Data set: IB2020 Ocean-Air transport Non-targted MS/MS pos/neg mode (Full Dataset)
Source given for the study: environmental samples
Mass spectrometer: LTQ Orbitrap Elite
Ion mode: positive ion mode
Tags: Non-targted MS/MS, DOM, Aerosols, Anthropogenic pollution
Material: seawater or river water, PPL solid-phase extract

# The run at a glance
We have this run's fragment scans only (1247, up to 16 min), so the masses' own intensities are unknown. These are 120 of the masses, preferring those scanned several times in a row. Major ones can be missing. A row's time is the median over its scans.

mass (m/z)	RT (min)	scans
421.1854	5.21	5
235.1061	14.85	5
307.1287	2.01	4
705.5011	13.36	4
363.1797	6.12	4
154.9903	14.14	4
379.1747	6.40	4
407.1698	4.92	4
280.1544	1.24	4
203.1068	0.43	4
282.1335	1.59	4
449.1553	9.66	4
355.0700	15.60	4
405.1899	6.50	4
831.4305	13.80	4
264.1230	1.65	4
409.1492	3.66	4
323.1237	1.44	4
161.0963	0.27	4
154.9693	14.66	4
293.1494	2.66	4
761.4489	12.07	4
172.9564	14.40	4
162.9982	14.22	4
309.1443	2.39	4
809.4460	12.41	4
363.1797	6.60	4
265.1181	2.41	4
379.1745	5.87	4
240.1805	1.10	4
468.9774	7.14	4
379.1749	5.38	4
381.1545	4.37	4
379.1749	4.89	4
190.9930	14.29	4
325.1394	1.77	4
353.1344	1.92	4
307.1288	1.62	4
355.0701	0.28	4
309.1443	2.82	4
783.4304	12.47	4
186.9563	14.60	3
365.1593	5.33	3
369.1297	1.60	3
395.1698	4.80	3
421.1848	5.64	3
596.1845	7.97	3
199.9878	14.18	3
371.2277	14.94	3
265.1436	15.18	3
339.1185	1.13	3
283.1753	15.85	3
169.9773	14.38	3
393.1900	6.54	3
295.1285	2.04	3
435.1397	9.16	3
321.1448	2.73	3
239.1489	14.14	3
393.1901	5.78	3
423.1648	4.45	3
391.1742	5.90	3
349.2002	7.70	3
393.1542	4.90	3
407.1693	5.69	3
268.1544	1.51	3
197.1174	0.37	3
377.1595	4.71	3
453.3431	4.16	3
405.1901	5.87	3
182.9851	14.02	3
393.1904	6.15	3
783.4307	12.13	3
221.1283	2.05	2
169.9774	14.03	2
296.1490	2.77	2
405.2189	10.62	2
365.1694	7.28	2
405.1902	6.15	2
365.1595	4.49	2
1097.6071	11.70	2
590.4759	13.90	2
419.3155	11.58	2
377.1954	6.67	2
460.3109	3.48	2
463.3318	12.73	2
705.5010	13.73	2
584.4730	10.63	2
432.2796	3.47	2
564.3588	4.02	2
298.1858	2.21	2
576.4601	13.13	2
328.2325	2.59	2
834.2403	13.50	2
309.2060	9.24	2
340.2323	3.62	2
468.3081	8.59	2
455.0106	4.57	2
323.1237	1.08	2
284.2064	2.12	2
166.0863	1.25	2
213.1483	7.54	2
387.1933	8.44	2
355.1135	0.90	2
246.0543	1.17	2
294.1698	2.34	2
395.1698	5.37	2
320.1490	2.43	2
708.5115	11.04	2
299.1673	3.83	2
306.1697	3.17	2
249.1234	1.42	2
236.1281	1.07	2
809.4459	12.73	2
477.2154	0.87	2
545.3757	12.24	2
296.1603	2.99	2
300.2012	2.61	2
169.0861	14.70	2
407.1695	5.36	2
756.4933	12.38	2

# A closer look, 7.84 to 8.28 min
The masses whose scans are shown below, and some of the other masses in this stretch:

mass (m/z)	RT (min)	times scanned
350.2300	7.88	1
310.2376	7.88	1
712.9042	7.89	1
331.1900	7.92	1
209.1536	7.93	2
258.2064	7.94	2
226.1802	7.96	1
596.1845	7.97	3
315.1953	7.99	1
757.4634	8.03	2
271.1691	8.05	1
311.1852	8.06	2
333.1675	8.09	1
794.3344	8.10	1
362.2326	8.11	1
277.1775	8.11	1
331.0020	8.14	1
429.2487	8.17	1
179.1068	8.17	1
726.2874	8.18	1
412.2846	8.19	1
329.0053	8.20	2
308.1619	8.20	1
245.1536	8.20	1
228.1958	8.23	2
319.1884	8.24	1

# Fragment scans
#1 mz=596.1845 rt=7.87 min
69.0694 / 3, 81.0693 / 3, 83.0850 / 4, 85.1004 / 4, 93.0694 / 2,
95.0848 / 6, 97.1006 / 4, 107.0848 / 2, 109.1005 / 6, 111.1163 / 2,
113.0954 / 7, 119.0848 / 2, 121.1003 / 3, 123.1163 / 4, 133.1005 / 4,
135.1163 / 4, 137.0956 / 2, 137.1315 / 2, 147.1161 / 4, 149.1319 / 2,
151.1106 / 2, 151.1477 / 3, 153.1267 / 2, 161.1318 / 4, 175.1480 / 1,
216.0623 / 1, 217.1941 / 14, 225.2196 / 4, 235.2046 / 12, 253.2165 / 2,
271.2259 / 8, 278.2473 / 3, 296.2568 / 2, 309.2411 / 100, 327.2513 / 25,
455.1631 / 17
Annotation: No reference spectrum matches. No confident formula. Mass differences fit C2H8NO4P to 455.1631. Fragments with one fitting formula: 113.0954 C7H13O+, 109.1005 C8H13+, 95.0848 C7H11+.

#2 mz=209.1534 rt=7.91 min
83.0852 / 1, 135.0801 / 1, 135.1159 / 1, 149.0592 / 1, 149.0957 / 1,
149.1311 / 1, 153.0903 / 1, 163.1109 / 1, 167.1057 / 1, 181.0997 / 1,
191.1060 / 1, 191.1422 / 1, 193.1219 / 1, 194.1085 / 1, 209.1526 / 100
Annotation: Composition C13H21O2+; not identified further. Estimated probability 0.99.
Assigned peaks: 83.0852: C6H11+ | 135.0801: C9H11O+ (loss of C4H10O) | 135.1159: C10H15+ (loss of C3H6O2) | 149.0957: C10H13O+ (loss of C3H8O) | 149.1311: C11H17+ (loss of C2H4O2) | 153.0903: C9H13O2+ (loss of C4H8) | 163.1109: C11H15O+ (loss of C2H6O) | 167.1057: C10H15O2+ (loss of C3H6) | 191.1422: C13H19O+ (loss of H2O) | 193.1219: C12H17O2+ (loss of CH4) | 209.1526: C13H21O2+ (precursor)

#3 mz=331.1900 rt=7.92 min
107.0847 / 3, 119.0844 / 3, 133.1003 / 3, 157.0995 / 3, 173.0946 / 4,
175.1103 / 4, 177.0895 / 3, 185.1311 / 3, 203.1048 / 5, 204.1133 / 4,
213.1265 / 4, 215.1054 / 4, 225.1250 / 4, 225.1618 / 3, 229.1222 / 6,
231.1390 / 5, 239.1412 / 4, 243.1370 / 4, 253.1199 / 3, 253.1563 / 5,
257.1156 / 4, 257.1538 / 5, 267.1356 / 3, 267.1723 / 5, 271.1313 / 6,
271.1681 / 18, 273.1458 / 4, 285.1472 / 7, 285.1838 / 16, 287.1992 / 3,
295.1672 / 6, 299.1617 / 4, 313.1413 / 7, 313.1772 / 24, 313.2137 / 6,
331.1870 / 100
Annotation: Ion formula probably C20H27O4+. Estimated probability 0.79.
Assigned peaks: 107.0847: C8H11+ | 119.0844: C9H11+ | 133.1003: C10H13+ | 173.0946: C12H13O+ | 175.1103: C12H15O+ | 177.0895: C11H13O2+ | 185.1311: C14H17+ | 203.1048: C13H15O2+ | 204.1133: C13H16O2+• | 213.1265: C15H17O+ | 215.1054: C14H15O2+ | 229.1222: C15H17O2+ | 239.1412: C17H19O+ (loss of C3H8O3) | 243.1370: C16H19O2+ (loss of C4H8O2) | 257.1156: C16H17O3+ (loss of C4H10O) | 267.1723: C19H23O+ (loss of CH2O2 + H2O) | 271.1313: C17H19O3+ (loss of C3H8O) | 271.1681: C18H23O2+ (loss of C2H4O2) | 285.1472: C18H21O3+ (loss of C2H6O) | 285.1838: C19H25O2+ (loss of CH2O2) | 287.1992: C19H27O2+ (loss of CO2) | 295.1672: C20H23O2+ (loss of 2 H2O) | 299.1617: C19H23O3+ (loss of CH4O) | 331.1870: C20H27O4+ (precursor)

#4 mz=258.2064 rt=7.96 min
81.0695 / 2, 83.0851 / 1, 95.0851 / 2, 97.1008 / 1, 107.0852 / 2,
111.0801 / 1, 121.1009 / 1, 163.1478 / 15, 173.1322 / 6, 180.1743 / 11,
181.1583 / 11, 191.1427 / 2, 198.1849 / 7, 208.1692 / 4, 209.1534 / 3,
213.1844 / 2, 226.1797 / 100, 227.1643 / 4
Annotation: Ion C14H28NO3+, likely [M+H]+ of C14H27NO3; structure open. Estimated probability 0.98.
Chance of each structure for C14H27NO3 [M+H]+: COC(=O)CCCCCCCCCCCC(N)=O (in silico) (9%) | 14-amino-14-oxotetradecanoic acid, NC(=O)CCCCCCCCCCCCC(=O)O (in silico) (3%) | not listed (88%)
Assigned peaks: 163.1478: C12H19+ | 173.1322: C13H17+ | 180.1743: C12H22N+ (loss of C2H6O3) | 181.1583: C12H21O+ (loss of C2H7NO2) | 198.1849: C12H24NO+ (loss of C2H4O2) | 208.1692: C13H22NO+ | 226.1797: C13H24NO2+ (loss of CH4O)

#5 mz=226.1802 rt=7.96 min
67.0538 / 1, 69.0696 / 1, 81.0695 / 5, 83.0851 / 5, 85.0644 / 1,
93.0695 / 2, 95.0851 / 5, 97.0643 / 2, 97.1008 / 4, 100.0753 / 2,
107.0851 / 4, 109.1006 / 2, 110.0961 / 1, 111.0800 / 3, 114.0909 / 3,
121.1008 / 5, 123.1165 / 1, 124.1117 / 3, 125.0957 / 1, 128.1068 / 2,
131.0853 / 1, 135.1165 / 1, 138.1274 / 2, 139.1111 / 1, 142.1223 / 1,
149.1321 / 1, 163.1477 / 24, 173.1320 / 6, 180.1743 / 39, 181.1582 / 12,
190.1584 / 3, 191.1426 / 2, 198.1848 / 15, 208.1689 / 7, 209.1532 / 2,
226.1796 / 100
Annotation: Composition C13H24NO2+; not identified further. Estimated probability 1.00.
Assigned peaks: 81.0695: C6H9+ | 83.0851: C6H11+ | 93.0695: C7H9+ | 95.0851: C7H11+ | 97.0643: C6H9O+ | 97.1008: C7H13+ | 100.0753: C5H10NO+ | 107.0851: C8H11+ | 109.1006: C8H13+ | 111.0800: C7H11O+ | 114.0909: C6H12NO+ | 121.1008: C9H13+ | 124.1117: C8H14N+ | 128.1068: C7H14NO+ (loss of C6H10O) | 138.1274: C9H16N+ (loss of C4H8O2) | 163.1477: C12H19+ (loss of CH5NO2) | 173.1320: C13H17+ (loss of 2 H2O + NH3) | 180.1743: C12H22N+ (loss of CH2O2) | 181.1582: C12H21O+ (loss of CH3NO) | 190.1584: C13H20N+ (loss of 2 H2O) | 198.1848: C12H24NO+ (loss of CO) | 208.1689: C13H22NO+ (loss of H2O) | 209.1532: C13H21O2+ (loss of NH3) | 226.1796: C13H24NO2+ (precursor)

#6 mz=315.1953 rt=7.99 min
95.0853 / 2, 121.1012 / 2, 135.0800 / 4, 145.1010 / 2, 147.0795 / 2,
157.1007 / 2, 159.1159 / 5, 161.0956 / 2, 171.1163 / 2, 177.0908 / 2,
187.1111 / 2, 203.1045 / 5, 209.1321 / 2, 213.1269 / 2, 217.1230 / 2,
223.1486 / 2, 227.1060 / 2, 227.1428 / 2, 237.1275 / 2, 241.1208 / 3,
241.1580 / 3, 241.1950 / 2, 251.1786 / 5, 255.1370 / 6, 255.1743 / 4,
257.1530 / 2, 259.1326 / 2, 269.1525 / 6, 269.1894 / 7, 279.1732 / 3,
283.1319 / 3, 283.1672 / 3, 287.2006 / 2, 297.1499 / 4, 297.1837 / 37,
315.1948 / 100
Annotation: Composition C20H27O3+; not identified further. Estimated probability 1.00.
Assigned peaks: 95.0853: C7H11+ | 121.1012: C9H13+ | 135.0800: C9H11O+ | 145.1010: C11H13+ | 147.0795: C10H11O+ | 157.1007: C12H13+ | 159.1159: C12H15+ | 161.0956: C11H13O+ | 171.1163: C13H15+ | 177.0908: C11H13O2+ | 187.1111: C13H15O+ | 209.1321: C16H17+ | 213.1269: C15H17O+ | 227.1060: C15H15O2+ (loss of C5H12O) | 227.1428: C16H19O+ (loss of C4H8O2) | 241.1208: C16H17O2+ (loss of C4H10O) | 241.1580: C17H21O+ (loss of C3H6O2) | 241.1950: C18H25+ (loss of C2H2O3) | 251.1786: C19H23+ (loss of CH2O2 + H2O) | 255.1370: C17H19O2+ (loss of C3H8O) | 257.1530: C17H21O2+ (loss of C3H6O) | 259.1326: C16H19O3+ (loss of C4H8) | 269.1525: C18H21O2+ (loss of C2H6O) | 269.1894: C19H25O+ (loss of CH2O2) | 279.1732: C20H23O+ (loss of 2 H2O) | 283.1672: C19H23O2+ (loss of CH4O) | 297.1837: C20H25O2+ (loss of H2O) | 315.1948: C20H27O3+ (precursor)

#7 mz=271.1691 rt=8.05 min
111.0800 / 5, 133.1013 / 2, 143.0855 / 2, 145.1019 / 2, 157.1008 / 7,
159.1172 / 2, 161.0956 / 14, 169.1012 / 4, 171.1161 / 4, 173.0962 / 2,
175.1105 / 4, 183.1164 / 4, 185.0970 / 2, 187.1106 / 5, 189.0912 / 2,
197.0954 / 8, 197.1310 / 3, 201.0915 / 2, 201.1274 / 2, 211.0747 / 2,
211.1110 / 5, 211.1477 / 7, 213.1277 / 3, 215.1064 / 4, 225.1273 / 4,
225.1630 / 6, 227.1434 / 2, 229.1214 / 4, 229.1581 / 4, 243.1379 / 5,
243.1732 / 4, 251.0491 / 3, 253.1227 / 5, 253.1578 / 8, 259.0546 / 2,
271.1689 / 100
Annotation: Composition C18H23O2+; not identified further. Estimated probability 1.00.
Assigned peaks: 111.0800: C7H11O+ | 133.1013: C10H13+ | 143.0855: C11H11+ | 157.1008: C12H13+ | 161.0956: C11H13O+ | 169.1012: C13H13+ | 171.1161: C13H15+ | 173.0962: C12H13O+ (loss of C6H10O) | 175.1105: C12H15O+ (loss of C6H8O) | 183.1164: C14H15+ (loss of C4H8O2) | 187.1106: C13H15O+ (loss of C5H8O) | 197.0954: C14H13O+ (loss of C4H10O) | 197.1310: C15H17+ (loss of C3H6O2) | 201.1274: C14H17O+ (loss of C4H6O) | 211.1110: C15H15O+ (loss of C3H8O) | 211.1477: C16H19+ (loss of C2H4O2) | 215.1064: C14H15O2+ (loss of C4H8) | 225.1273: C16H17O+ (loss of C2H6O) | 225.1630: C17H21+ (loss of CH2O2) | 229.1214: C15H17O2+ (loss of C3H6) | 229.1581: C16H21O+ (loss of C2H2O) | 243.1379: C16H19O2+ (loss of C2H4) | 243.1732: C17H23O+ (loss of CO) | 253.1578: C18H21O+ (loss of H2O) | 271.1689: C18H23O2+ (precursor)

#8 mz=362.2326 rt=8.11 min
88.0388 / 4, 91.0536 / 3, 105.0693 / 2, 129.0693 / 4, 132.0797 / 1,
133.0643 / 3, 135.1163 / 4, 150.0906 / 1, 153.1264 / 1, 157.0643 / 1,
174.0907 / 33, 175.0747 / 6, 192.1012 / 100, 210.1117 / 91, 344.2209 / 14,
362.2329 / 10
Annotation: Ion C21H32NO4+, likely [M+H]+ of C21H31NO4; structure open. Estimated probability 0.72.
Assigned peaks: 135.1163: C10H15+ | 174.0907: C11H12NO+ | 175.0747: C11H11O2+ | 192.1012: C11H14NO2+ | 210.1117: C11H16NO3+ | 344.2209: C21H30NO3+ (loss of H2O) | 362.2329: C21H32NO4+ (precursor)

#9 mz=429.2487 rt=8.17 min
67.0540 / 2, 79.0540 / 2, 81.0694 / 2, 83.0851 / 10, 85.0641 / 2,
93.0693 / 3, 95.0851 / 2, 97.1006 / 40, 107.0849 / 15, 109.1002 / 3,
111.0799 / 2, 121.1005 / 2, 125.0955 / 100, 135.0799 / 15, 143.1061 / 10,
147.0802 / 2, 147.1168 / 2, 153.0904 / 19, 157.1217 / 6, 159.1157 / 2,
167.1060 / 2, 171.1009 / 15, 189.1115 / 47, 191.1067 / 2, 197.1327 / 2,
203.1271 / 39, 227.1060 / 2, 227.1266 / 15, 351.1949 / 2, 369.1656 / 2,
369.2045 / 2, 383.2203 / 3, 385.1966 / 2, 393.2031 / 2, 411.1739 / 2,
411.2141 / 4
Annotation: Composition C22H37O8+; not identified further. Estimated probability 1.00.
Assigned peaks: 83.0851: C6H11+ | 97.1006: C7H13+ | 107.0849: C8H11+ | 125.0955: C8H13O+ | 135.0799: C9H11O+ | 143.1061: C8H15O2+ | 153.0904: C9H13O2+ | 157.1217: C9H17O2+ | 171.1009: C9H15O3+ | 189.1115: C9H17O4+ | 203.1271: C10H19O4+ | 227.1266: C12H19O4+

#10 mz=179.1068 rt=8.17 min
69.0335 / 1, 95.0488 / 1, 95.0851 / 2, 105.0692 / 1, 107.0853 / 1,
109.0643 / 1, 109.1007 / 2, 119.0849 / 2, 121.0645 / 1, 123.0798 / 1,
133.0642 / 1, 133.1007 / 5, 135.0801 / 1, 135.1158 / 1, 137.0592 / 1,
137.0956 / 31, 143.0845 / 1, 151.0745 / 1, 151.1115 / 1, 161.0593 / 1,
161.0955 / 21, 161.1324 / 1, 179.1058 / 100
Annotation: Ion C11H15O2+, likely [M+H]+ of C11H14O2; structure open. Estimated probability 0.81.
Chance of each structure for C11H14O2 [M+H]+: 3-acetyl-2,4,4-trimethylcyclohexa-2,5-dien-1-one, CC(=O)C1=C(C)C(=O)C=CC1(C)C (16%) | 2,6-dimethyl-6-(2-oxopropyl)cyclohexa-2,4-dien-1-one, CC(=O)CC1(C)C=CC=C(C)C1=O (10%) | 5-acetyl-4,6,6-trimethylcyclohexa-2,4-dien-1-one, CC(=O)C1=C(C)C=CC(=O)C1(C)C (7%) | not listed (67%)
Assigned peaks: 95.0851: C7H11+ (loss of C4H4O2) | 109.1007: C8H13+ (loss of C3H2O2) | 119.0849: C9H11+ (loss of C2H4O2) | 133.1007: C10H13+ (loss of CH2O2) | 137.0956: C9H13O+ (loss of C2H2O) | 151.1115: C10H15O+ (loss of CO) | 161.0955: C11H13O+ (loss of H2O) | 179.1058: C11H15O2+ (precursor)

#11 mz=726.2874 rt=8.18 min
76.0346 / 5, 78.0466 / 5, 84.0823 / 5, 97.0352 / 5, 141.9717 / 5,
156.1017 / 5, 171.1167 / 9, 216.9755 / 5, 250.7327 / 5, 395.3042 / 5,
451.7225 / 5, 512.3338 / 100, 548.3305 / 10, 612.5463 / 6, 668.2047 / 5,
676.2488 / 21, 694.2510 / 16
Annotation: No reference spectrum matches. No confident formula. Fragments with one fitting formula: 171.1167 C13H15+, 156.1017 C8H14NO2+.

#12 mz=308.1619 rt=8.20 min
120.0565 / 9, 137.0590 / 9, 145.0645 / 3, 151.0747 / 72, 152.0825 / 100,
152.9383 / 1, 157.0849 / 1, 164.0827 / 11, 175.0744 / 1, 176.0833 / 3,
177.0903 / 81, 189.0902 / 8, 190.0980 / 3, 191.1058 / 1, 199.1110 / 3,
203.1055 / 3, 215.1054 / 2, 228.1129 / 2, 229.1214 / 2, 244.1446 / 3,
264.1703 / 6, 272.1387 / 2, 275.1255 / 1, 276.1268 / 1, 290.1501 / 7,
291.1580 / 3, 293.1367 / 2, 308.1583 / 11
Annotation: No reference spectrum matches. Candidate ion formulas, none certain: C13H27NO5P+, score 0.11; C18H23NNaO2+, score 0.08.

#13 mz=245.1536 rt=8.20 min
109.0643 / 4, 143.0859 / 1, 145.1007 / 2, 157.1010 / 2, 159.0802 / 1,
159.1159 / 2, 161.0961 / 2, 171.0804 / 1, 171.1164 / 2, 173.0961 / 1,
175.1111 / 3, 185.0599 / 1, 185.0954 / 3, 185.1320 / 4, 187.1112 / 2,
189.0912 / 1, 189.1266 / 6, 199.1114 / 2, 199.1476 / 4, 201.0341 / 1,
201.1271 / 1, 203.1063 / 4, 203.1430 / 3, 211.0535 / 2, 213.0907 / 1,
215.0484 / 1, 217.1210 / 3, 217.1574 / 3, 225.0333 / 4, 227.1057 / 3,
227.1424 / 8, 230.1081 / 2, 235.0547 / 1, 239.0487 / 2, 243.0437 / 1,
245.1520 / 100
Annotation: Composition C16H21O2+; not identified further. Estimated probability 1.00.
Assigned peaks: 109.0643: C7H9O+ | 143.0859: C11H11+ | 145.1007: C11H13+ | 157.1010: C12H13+ (loss of C4H8O2) | 159.0802: C11H11O+ (loss of C5H10O) | 159.1159: C12H15+ (loss of C4H6O2) | 161.0961: C11H13O+ (loss of C5H8O) | 171.0804: C12H11O+ (loss of C4H10O) | 171.1164: C13H15+ (loss of C3H6O2) | 173.0961: C12H13O+ (loss of C4H8O) | 175.1111: C12H15O+ (loss of C4H6O) | 185.0954: C13H13O+ (loss of C3H8O) | 185.1320: C14H17+ (loss of C2H4O2) | 187.1112: C13H15O+ (loss of C3H6O) | 189.1266: C13H17O+ (loss of C3H4O) | 199.1114: C14H15O+ (loss of C2H6O) | 199.1476: C15H19+ (loss of CH2O2) | 201.1271: C14H17O+ (loss of C2H4O) | 203.1063: C13H15O2+ (loss of C3H6) | 203.1430: C14H19O+ (loss of C2H2O) | 217.1210: C14H17O2+ (loss of C2H4) | 217.1574: C15H21O+ (loss of CO) | 227.1424: C16H19O+ (loss of H2O) | 245.1520: C16H21O2+ (precursor)

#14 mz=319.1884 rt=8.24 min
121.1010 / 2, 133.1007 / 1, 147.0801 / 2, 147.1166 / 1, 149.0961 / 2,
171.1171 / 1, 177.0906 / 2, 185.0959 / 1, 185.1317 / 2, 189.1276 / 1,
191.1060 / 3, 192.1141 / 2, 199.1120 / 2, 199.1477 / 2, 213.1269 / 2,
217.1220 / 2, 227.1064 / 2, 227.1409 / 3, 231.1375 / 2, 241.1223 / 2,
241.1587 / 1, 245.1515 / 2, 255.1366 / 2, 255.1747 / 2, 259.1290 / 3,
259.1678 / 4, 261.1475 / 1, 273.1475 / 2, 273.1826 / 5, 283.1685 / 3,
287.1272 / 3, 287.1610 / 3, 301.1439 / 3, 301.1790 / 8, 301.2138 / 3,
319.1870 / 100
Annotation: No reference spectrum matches. No confident formula. Mass differences fit CH4O to 287.1610, CH2O2 to 273.1826. Fragments with one fitting formula: 147.1166 C11H15+, 133.1007 C10H13+, 121.1010 C9H13+.

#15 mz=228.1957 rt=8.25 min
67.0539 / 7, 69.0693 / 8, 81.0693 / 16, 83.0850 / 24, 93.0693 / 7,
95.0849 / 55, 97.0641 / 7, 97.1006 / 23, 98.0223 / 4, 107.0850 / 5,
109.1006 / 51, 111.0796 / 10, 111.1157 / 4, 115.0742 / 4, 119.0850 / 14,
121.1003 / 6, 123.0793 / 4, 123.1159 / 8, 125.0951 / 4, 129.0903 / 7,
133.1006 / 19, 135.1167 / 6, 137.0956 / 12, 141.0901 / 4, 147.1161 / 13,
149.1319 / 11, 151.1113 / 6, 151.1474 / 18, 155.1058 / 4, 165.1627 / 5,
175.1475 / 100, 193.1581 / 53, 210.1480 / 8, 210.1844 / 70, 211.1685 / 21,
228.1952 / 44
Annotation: Composition C13H26NO2+; not identified further. Estimated probability 1.00. Class: Fatty Acyls.
Assigned peaks: 67.0539: C5H7+ | 69.0693: C5H9+ | 81.0693: C6H9+ | 83.0850: C6H11+ | 93.0693: C7H9+ | 95.0849: C7H11+ | 97.0641: C6H9O+ | 97.1006: C7H13+ | 107.0850: C8H11+ | 109.1006: C8H13+ | 111.0796: C7H11O+ | 111.1157: C8H15+ | 115.0742: C6H11O2+ | 119.0850: C9H11+ | 121.1003: C9H13+ | 123.0793: C8H11O+ | 123.1159: C9H15+ | 129.0903: C7H13O2+ (loss of C6H13N) | 133.1006: C10H13+ | 135.1167: C10H15+ | 141.0901: C8H13O2+ (loss of C5H13N) | 147.1161: C11H15+ | 149.1319: C11H17+ | 151.1113: C10H15O+ | 151.1474: C11H19+ (loss of C2H7NO2) | 165.1627: C12H21+ (loss of CH5NO2) | 175.1475: C13H19+ (loss of 2 H2O + NH3) | 193.1581: C13H21O+ (loss of H2O + NH3) | 210.1844: C13H24NO+ (loss of H2O) | 211.1685: C13H23O2+ (loss of NH3) | 228.1952: C13H26NO2+ (precursor)

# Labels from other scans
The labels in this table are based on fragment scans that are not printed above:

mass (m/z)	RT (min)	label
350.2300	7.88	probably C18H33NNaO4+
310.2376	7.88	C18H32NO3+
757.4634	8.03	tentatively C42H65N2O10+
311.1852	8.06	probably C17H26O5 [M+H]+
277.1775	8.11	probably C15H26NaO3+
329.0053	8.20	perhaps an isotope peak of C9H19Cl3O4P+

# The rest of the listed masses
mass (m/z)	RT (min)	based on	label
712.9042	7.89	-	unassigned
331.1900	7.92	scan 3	tentatively C20H27O4+
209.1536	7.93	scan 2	C13H21O2+
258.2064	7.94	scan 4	probably C14H27NO3 [M+H]+
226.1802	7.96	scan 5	C13H24NO2+
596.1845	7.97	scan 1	unassigned
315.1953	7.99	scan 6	C20H27O3+
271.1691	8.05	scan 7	C18H23O2+
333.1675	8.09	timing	probably [M+Na]+ of the molecule that gives 311.1852 (C17H26O5)
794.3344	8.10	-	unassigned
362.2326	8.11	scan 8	probably C21H31NO4 [M+H]+
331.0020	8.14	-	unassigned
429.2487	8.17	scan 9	C22H37O8+
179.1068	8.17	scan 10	probably C11H14O2 [M+H]+
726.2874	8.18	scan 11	unassigned
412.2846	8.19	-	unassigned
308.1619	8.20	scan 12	unassigned
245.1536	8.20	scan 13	C16H21O2+
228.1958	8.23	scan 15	C13H26NO2+
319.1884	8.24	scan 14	unassigned

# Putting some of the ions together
- At 8.06 min, 2 masses probably come from one molecule, C17H26O5: 311.1852 [M+H]+ and 333.1675 [M+Na]+.